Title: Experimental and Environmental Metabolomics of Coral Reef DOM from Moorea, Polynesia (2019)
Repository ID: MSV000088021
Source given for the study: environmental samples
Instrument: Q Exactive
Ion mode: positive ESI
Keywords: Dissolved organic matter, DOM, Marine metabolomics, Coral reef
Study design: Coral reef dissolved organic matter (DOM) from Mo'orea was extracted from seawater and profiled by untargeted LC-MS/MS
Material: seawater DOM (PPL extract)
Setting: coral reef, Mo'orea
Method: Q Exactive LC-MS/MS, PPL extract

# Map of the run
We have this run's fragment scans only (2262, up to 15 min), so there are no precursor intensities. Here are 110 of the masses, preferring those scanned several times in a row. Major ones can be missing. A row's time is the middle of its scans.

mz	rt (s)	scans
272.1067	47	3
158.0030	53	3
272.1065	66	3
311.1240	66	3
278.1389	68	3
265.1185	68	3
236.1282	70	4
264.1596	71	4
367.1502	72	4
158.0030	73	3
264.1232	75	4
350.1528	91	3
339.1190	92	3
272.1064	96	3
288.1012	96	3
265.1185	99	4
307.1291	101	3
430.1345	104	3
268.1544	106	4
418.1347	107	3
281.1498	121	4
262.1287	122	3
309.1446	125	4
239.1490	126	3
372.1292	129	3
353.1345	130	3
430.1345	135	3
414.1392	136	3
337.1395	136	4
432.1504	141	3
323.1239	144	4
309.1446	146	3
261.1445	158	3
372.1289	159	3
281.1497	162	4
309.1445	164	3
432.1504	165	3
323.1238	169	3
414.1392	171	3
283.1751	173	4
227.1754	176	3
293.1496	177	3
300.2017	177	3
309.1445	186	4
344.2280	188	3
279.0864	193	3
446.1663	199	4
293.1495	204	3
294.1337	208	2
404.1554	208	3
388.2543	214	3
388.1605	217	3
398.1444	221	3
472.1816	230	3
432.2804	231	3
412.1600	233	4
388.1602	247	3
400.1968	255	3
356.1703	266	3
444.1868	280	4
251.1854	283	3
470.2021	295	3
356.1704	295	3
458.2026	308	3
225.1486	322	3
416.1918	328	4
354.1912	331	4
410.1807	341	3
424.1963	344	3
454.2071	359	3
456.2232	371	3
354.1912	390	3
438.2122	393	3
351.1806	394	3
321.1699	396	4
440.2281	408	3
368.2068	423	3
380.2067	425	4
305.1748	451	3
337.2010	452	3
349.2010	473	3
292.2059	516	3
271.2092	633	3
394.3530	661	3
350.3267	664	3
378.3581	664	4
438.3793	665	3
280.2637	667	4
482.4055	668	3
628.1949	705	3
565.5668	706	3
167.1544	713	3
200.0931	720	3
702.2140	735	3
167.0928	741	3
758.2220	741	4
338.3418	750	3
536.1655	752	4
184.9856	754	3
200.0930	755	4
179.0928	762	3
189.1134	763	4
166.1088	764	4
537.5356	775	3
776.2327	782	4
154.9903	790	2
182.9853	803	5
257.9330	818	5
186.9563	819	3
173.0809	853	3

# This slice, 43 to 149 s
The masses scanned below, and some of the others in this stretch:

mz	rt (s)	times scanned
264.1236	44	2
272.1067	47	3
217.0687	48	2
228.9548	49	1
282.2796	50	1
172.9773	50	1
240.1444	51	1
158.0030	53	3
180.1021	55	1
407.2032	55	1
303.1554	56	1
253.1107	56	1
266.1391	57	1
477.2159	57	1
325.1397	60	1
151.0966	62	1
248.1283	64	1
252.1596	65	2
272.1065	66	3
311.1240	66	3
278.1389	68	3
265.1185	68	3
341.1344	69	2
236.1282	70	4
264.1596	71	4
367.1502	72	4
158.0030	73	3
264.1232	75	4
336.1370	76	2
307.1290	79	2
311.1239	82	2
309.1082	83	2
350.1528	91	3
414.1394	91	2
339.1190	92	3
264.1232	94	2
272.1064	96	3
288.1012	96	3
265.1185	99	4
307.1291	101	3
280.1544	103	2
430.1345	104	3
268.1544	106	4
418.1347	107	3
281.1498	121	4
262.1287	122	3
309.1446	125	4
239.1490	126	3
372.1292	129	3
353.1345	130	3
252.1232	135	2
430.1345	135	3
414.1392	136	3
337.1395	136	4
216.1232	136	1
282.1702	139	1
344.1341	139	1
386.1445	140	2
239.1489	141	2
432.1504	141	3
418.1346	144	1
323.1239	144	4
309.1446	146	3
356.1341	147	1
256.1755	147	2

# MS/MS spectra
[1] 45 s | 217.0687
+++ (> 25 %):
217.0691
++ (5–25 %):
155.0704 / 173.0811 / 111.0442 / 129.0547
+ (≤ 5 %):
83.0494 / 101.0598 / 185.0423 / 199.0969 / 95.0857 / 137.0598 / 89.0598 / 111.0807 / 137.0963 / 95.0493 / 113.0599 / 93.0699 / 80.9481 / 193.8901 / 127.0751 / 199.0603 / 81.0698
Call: Best ion formula, uncertain: C7H14NaO6+. This scan alone may not settle the call.

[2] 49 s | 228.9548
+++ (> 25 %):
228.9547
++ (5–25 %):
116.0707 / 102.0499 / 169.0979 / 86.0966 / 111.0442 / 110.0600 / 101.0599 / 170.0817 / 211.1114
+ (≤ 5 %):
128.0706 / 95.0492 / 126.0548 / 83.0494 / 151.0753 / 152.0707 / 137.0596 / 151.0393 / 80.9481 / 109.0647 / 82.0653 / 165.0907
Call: No confident match or formula.

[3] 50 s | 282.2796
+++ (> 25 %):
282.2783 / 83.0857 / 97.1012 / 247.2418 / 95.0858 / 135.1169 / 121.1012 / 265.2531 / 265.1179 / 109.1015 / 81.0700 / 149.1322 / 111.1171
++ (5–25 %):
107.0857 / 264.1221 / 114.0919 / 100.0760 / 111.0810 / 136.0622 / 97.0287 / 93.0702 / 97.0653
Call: Tentatively the lipid FA 18:1 amide (C18H35NO, [M+H]+).
Annotated peaks: 282.2783 = C18H36NO+ (precursor); 265.2531 = C18H33O+ (loss of NH3); 247.2418 = C18H31+ (loss of H2O + NH3); 149.1322 = C11H17+; 135.1169 = C10H15+; 121.1012 = C9H13+; 114.0919 = C6H12NO+; 111.1171 = C8H15+; 111.0810 = C7H11O+; 109.1015 = C8H13+; 107.0857 = C8H11+; 100.0760 = C5H10NO+; 97.1012 = C7H13+; 97.0653 = C6H9O+; 95.0858 = C7H11+; 93.0702 = C7H9+; 83.0857 = C6H11+; 81.0700 = C6H9+

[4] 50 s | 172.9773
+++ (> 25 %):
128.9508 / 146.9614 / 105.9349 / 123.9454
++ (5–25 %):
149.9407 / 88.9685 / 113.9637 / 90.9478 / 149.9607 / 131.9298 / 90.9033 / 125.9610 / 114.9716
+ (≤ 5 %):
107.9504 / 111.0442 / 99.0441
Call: Likely inorganic or metal-containing ion.

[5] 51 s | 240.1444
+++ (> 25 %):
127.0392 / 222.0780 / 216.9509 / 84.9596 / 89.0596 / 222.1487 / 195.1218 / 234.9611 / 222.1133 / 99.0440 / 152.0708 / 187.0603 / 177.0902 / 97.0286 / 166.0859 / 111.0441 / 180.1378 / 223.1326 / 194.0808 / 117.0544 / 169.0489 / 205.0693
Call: Best ion formula, uncertain: C9H22NO6+. The call may need more than this one scan.

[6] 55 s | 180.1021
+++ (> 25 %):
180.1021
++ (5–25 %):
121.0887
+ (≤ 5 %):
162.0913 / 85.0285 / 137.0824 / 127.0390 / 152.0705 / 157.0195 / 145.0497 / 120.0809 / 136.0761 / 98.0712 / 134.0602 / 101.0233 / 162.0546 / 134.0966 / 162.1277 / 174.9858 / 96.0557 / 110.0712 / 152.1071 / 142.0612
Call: Precursor loses H2O to 162.0913, C2H4 to 152.0705, C2H6O to 134.0602, C2H4O2 to 120.0809. Ranked ion formulas (unconfirmed): C10H14NO2+ 0.88. Top candidate: [M+H]+ of C10H13NO2. If C10H14NO2+: assigned product ions: 162.0913 C10H12NO+, 152.1071 C9H14NO+, 152.0705 C8H10NO2+, 136.0761 C8H10NO+, 134.0966 C9H12N+, 134.0602 C8H8NO+, 120.0809 C8H10N+, 85.0285 C4H5O2+.

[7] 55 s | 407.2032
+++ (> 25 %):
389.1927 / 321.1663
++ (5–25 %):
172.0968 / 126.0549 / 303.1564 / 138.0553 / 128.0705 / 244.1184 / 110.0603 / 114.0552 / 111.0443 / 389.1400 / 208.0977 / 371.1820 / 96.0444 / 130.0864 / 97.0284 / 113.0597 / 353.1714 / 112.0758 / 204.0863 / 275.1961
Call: Precursor loses H2O to 389.1927. Ranked ion formulas (unconfirmed): C17H31N2O9+ 0.70. Top candidate: [M+H]+ of C17H30N2O9. If C17H31N2O9+: assigned ions: 389.1927 C17H29N2O8+, 371.1820 C17H27N2O7+, 353.1714 C17H25N2O6+, 321.1663 C13H25N2O7+, 275.1961 C13H27N2O4+, 244.1184 C11H18NO5+, 208.0977 C11H14NO3+, 204.0863 C8H14NO5+, 172.0968 C8H14NO3+, 138.0553 C7H8NO2+, 130.0864 C6H12NO2+, 128.0705 C6H10NO2+, 126.0549 C6H8NO2+, 114.0552 C5H8NO2+, 113.0597 C6H9O2+, 112.0758 C6H10NO+, 111.0443 C6H7O2+, 110.0603 C6H8NO+, 97.0284 C5H5O2+, 96.0444 C5H6NO+.

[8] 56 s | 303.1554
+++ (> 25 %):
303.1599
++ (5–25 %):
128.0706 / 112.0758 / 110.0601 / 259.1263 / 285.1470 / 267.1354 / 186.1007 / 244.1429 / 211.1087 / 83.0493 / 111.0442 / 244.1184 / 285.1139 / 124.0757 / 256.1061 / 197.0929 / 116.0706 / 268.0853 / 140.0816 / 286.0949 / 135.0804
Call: Precursor loses 2 H2O to 267.1354. Ranked ion formulas (unconfirmed): C13H23N2O6+ 0.69. Top candidate: [M+H]+ of C13H22N2O6. If C13H23N2O6+: assigned product ions: 244.1184 C11H18NO5+, 211.1087 C10H15N2O3+, 197.0929 C9H13N2O3+, 135.0804 C9H11O+, 128.0706 C6H10NO2+, 124.0757 C7H10NO+, 116.0706 C5H10NO2+, 112.0758 C6H10NO+, 111.0442 C6H7O2+, 110.0601 C6H8NO+, 83.0493 C5H7O+.

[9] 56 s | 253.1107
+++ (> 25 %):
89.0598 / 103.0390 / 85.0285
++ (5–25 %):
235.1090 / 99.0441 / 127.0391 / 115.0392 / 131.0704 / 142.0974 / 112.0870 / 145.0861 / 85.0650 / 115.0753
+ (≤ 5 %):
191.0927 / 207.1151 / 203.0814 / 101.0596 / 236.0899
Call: Fragments with one fitting formula: 145.0861 C7H13O3+, 142.0974 C6H12N3O+, 131.0704 C6H11O3+, 115.0753 C6H11O2+, 112.0870 C5H10N3+, 103.0390 C4H7O3+, 89.0598 C4H9O2+, 85.0650 C5H9O+. Often a marker: 89.0598 (polyethylene glycol unit); isomers are possible. Ranked ion formulas (unconfirmed): C10H21O5S+ 0.15.

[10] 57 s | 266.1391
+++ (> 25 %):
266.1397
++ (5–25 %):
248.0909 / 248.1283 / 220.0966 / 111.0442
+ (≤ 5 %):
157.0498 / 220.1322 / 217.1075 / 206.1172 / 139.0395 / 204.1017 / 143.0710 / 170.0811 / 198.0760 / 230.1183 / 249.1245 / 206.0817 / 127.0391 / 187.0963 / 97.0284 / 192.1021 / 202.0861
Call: Composition C14H20NO4+; not identified further.
Annotated peaks: 266.1397 = C14H20NO4+ (precursor); 248.1283 = C14H18NO3+ (loss of H2O); 230.1183 = C14H16NO2+ (loss of 2 H2O); 220.0966 = C12H14NO3+ (loss of C2H6O); 206.1172 = C12H16NO2+ (loss of C2H4O2); 206.0817 = C11H12NO3+ (loss of C3H8O); 204.1017 = C12H14NO2+ (loss of C2H6O2); 202.0861 = C12H12NO2+; 198.0760 = C9H12NO4+ (loss of C5H8); 192.1021 = C11H14NO2+ (loss of C3H6O2); 187.0963 = C9H15O4+ (loss of C5H5N); 170.0811 = C8H12NO3+ (loss of C6H8O); 157.0498 = C7H9O4+; 143.0710 = C7H11O3+; 139.0395 = C7H7O3+; 127.0391 = C6H7O3+; 111.0442 = C6H7O2+; 97.0284 = C5H5O2+

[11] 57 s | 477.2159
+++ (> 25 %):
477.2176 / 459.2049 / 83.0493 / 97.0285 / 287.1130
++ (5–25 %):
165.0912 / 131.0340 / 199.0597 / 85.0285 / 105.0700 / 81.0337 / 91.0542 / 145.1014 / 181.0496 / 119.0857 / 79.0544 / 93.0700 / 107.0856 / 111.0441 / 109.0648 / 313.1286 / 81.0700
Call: Precursor loses H2O to 459.2049. Ranked ion formulas (unconfirmed): C22H39O7P2+ 0.54; C22H37O9S+ 0.17. Top candidate: [M+H]+ of C22H38O7P2. If C22H39O7P2+: peaks explained: 459.2049 C22H37O6P2+, 181.0496 C9H9O4+, 165.0912 C10H13O2+, 145.1014 C11H13+, 131.0340 C5H7O4+, 119.0857 C9H11+, 111.0441 C6H7O2+, 109.0648 C7H9O+, 107.0856 C8H11+, 105.0700 C8H9+, 97.0285 C5H5O2+, 93.0700 C7H9+, 91.0542 C7H7+, 85.0285 C4H5O2+, 83.0493 C5H7O+, 81.0700 C6H9+, 81.0337 C5H5O+, 79.0544 C6H7+.

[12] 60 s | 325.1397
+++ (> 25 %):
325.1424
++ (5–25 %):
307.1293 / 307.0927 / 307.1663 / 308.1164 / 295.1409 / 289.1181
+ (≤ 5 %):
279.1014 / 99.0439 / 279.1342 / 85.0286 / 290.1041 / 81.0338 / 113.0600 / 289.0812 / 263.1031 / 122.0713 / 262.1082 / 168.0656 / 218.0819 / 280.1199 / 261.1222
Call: Precursor loses H2O to 307.1293, 2 H2O to 289.1181, CH2O2 to 279.1342. Fragments with one fitting formula: 168.0656 C8H10NO3+, 122.0713 C6H8N3+, 113.0600 C6H9O2+, 99.0439 C5H7O2+, 85.0286 C4H5O2+, 81.0338 C5H5O+.

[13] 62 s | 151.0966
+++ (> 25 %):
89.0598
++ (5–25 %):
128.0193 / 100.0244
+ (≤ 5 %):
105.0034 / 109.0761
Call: Likely Triethylene glycol, OCCOCCOCCO (C6H14O4, [M+H]+). Likely class: Organooxygen compounds.
Annotated peaks: 89.0598 = C4H9O2+ (piece *CCOCCO)
Ranked candidates for C6H14O4 [M+H]+: Triethylene glycol, OCCOCCOCCO: 80%; other: 20%

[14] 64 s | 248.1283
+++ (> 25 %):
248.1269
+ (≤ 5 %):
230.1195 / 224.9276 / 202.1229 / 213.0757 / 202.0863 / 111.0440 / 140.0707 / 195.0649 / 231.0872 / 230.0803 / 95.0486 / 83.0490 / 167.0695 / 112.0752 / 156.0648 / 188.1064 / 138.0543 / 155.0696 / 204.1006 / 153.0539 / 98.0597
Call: Best ion formula, uncertain: C14H18NO3+.
Annotated peaks: 248.1269 = C14H18NO3+ (precursor); 202.1229 = C13H16NO+ (loss of CH2O2); 202.0863 = C12H12NO2+ (loss of C2H6O); 188.1064 = C12H14NO+ (loss of C2H4O2); 167.0695 = C9H11O3+ (loss of C5H7N); 156.0648 = C7H10NO3+ (loss of C7H8); 155.0696 = C8H11O3+ (loss of C6H7N); 153.0539 = C8H9O3+ (loss of C6H9N); 140.0707 = C7H10NO2+; 138.0543 = C7H8NO2+; 112.0752 = C6H10NO+; 111.0440 = C6H7O2+; 98.0597 = C5H8NO+; 95.0486 = C6H7O+; 83.0490 = C5H7O+

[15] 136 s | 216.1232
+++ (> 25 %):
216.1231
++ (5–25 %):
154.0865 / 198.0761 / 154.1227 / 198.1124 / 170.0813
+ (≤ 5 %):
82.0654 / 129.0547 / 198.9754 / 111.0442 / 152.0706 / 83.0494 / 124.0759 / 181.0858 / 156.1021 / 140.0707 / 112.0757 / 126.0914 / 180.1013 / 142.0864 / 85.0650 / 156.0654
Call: Likely formula C10H17NO4 ([M+H]+, ion C10H18NO4+).
Annotated peaks: 216.1231 = C10H18NO4+ (precursor); 198.1124 = C10H16NO3+ (loss of H2O); 181.0858 = C10H13O3+ (loss of H2O + NH3); 180.1013 = C10H14NO2+ (loss of 2 H2O); 170.0813 = C8H12NO3+ (loss of C2H6O); 156.1021 = C8H14NO2+ (loss of C2H4O2); 156.0654 = C7H10NO3+ (loss of C3H8O); 154.1227 = C9H16NO+ (loss of CH2O3); 154.0865 = C8H12NO2+ (loss of C2H6O2); 152.0706 = C8H10NO2+; 142.0864 = C7H12NO2+ (loss of C3H6O2); 140.0707 = C7H10NO2+ (loss of C3H8O2); 129.0547 = C6H9O3+ (loss of C4H9NO); 126.0914 = C7H12NO+ (loss of C3H6O3); 124.0759 = C7H10NO+ (loss of C3H8O3); 112.0757 = C6H10NO+; 111.0442 = C6H7O2+; 85.0650 = C5H9O+; 83.0494 = C5H7O+; 82.0654 = C5H8N+

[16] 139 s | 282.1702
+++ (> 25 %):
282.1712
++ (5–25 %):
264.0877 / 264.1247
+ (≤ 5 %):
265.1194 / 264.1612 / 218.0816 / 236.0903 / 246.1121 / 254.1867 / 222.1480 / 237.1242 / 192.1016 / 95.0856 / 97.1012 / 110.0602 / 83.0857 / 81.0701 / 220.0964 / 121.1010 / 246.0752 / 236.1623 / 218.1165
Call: Likely formula C15H23NO4 ([M+H]+, ion C15H24NO4+).

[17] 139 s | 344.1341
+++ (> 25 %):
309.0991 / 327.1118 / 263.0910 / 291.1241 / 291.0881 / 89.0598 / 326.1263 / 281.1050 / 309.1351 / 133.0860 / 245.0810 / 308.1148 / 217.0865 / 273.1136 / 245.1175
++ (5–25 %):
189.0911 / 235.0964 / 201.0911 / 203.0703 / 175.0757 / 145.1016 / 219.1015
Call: Composition C15H22NO8+; not identified further. This scan alone may not settle the call.

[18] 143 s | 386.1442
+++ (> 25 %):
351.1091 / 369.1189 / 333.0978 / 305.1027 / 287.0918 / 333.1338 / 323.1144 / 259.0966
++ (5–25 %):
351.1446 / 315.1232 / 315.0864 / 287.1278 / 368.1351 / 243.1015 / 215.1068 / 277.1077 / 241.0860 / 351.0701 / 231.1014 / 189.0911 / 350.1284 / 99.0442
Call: Composition C17H24NO9+; not identified further.
Annotated peaks: 369.1189 = C17H21O9+ (loss of NH3); 368.1351 = C17H22NO8+ (loss of H2O); 333.0978 = C17H17O7+ (loss of 2 H2O + NH3); 315.0864 = C17H15O6+; 305.1027 = C16H17O6+; 287.0918 = C16H15O5+; 277.1077 = C15H17O5+; 259.0966 = C15H15O4+; 243.1015 = C15H15O3+; 241.0860 = C15H13O3+; 231.1014 = C14H15O3+; 215.1068 = C14H15O2+; 189.0911 = C12H13O2+; 99.0442 = C5H7O2+

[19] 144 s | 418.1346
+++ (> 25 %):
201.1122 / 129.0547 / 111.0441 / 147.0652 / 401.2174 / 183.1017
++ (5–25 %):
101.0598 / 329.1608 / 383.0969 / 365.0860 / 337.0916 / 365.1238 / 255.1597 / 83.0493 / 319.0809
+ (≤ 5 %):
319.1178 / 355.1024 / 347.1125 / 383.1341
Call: Best ion formula, uncertain: C17H24NO11+.
Annotated peaks: 383.0969 = C17H19O10+ (loss of H2O + NH3); 365.0860 = C17H17O9+ (loss of 2 H2O + NH3); 355.1024 = C16H19O9+ (loss of CH5NO2); 337.0916 = C16H17O8+; 319.0809 = C16H15O7+; 255.1597 = C14H23O4+; 201.1122 = C10H17O4+; 183.1017 = C10H15O3+; 147.0652 = C6H11O4+; 129.0547 = C6H9O3+; 111.0441 = C6H7O2+; 101.0598 = C5H9O2+; 83.0493 = C5H7O+

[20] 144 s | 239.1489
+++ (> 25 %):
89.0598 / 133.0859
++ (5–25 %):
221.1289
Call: Likely pentaethylene glycol, OCCOCCOCCOCCOCCO (C10H22O6, [M+H]+).
Annotated peaks: 133.0859 = C6H13O3+ (piece *CCOCCOCCO); 89.0598 = C4H9O2+ (piece *CCOCCO)
Ranked candidates for C10H22O6 [M+H]+: pentaethylene glycol, OCCOCCOCCOCCOCCO: 89%; other: 11%

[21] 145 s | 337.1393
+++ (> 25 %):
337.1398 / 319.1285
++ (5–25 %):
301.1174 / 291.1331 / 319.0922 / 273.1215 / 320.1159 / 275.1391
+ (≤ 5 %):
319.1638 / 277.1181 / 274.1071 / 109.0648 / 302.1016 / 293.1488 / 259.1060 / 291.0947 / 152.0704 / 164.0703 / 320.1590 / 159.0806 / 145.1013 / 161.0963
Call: Likely formula C16H20N2O6 ([M+H]+, ion C16H21N2O6+).
Annotated peaks: 337.1398 = C16H21N2O6+ (precursor); 319.1285 = C16H19N2O5+ (loss of H2O); 302.1016 = C16H16NO5+ (loss of H2O + NH3); 277.1181 = C14H17N2O4+ (loss of C2H4O2); 275.1391 = C15H19N2O3+ (loss of CH2O3); 274.1071 = C15H16NO4+ (loss of CH5NO2); 273.1215 = C12H19NO6+•; 164.0703 = C9H10NO2+; 161.0963 = C11H13O+; 159.0806 = C11H11O+; 152.0704 = C8H10NO2+; 145.1013 = C11H13+; 109.0648 = C7H9O+

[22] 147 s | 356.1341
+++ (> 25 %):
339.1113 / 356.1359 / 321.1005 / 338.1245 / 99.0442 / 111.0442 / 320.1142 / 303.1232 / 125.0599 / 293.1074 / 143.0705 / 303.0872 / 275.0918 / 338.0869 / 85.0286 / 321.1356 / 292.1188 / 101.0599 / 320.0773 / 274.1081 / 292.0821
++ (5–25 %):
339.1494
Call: Best ion formula, uncertain: C16H22NO8+.
Annotated peaks: 356.1359 = C16H22NO8+ (precursor); 338.1245 = C16H20NO7+ (loss of H2O); 320.1142 = C16H18NO6+ (loss of 2 H2O); 303.0872 = C16H15O6+ (loss of 2 H2O + NH3); 292.1188 = C15H18NO5+ (loss of CH2O2 + H2O); 292.0821 = C14H14NO6+; 275.0918 = C15H15O5+; 274.1081 = C15H16NO4+; 143.0705 = C7H11O3+; 125.0599 = C7H9O2+; 111.0442 = C6H7O2+; 101.0599 = C5H9O2+; 99.0442 = C5H7O2+; 85.0286 = C4H5O2+

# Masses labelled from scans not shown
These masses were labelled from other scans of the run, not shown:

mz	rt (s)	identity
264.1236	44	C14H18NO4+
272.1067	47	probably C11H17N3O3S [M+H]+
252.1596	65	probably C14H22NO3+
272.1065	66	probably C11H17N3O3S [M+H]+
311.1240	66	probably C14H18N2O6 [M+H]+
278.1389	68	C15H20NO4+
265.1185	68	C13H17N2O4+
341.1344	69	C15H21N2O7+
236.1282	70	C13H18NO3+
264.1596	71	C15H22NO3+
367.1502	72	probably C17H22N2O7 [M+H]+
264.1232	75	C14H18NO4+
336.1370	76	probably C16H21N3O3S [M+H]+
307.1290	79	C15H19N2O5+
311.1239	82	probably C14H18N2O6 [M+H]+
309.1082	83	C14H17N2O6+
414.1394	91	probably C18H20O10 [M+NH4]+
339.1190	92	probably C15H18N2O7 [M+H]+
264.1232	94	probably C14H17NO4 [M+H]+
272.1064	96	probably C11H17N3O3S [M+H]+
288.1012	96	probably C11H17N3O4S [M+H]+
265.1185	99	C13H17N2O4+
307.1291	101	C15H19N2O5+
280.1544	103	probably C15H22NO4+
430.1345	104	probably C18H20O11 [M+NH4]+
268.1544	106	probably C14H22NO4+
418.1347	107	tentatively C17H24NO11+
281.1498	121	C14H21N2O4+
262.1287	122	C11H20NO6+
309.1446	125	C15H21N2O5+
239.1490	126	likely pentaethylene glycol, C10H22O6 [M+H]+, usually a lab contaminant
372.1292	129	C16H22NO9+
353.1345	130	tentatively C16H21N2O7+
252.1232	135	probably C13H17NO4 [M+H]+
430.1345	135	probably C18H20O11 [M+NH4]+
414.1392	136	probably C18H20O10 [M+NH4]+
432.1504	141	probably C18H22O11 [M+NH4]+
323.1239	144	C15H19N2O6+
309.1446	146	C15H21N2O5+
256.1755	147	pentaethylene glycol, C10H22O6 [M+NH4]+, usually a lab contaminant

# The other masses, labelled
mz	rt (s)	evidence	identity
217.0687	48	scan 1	tentatively C7H14NaO6+
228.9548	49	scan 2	not assigned
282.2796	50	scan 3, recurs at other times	tentatively FA 18:1 amide, C18H35NO [M+H]+, usually a lab contaminant (perhaps background, or a peak's tail)
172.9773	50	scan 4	probably an inorganic or metal-containing ion
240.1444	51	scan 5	tentatively C9H22NO6+
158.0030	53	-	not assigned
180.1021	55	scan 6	not assigned
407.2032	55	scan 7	not assigned
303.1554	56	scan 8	not assigned
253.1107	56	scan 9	not assigned
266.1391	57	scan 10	C14H20NO4+
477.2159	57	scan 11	not assigned
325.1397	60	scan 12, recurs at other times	not assigned (perhaps background, or a peak's tail)
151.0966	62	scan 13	likely Triethylene glycol, C6H14O4 [M+H]+, usually a lab contaminant
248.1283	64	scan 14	tentatively C14H18NO3+
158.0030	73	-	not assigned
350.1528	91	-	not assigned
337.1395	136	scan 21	probably C16H20N2O6 [M+H]+
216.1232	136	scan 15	probably C10H17NO4 [M+H]+
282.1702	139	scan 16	probably C15H23NO4 [M+H]+
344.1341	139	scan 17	probably C15H22NO8+
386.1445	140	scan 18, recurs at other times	C17H24NO9+ (perhaps background, or a peak's tail)
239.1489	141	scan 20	likely pentaethylene glycol, C10H22O6 [M+H]+, usually a lab contaminant
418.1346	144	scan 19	tentatively C17H24NO11+
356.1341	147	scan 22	tentatively C16H22NO8+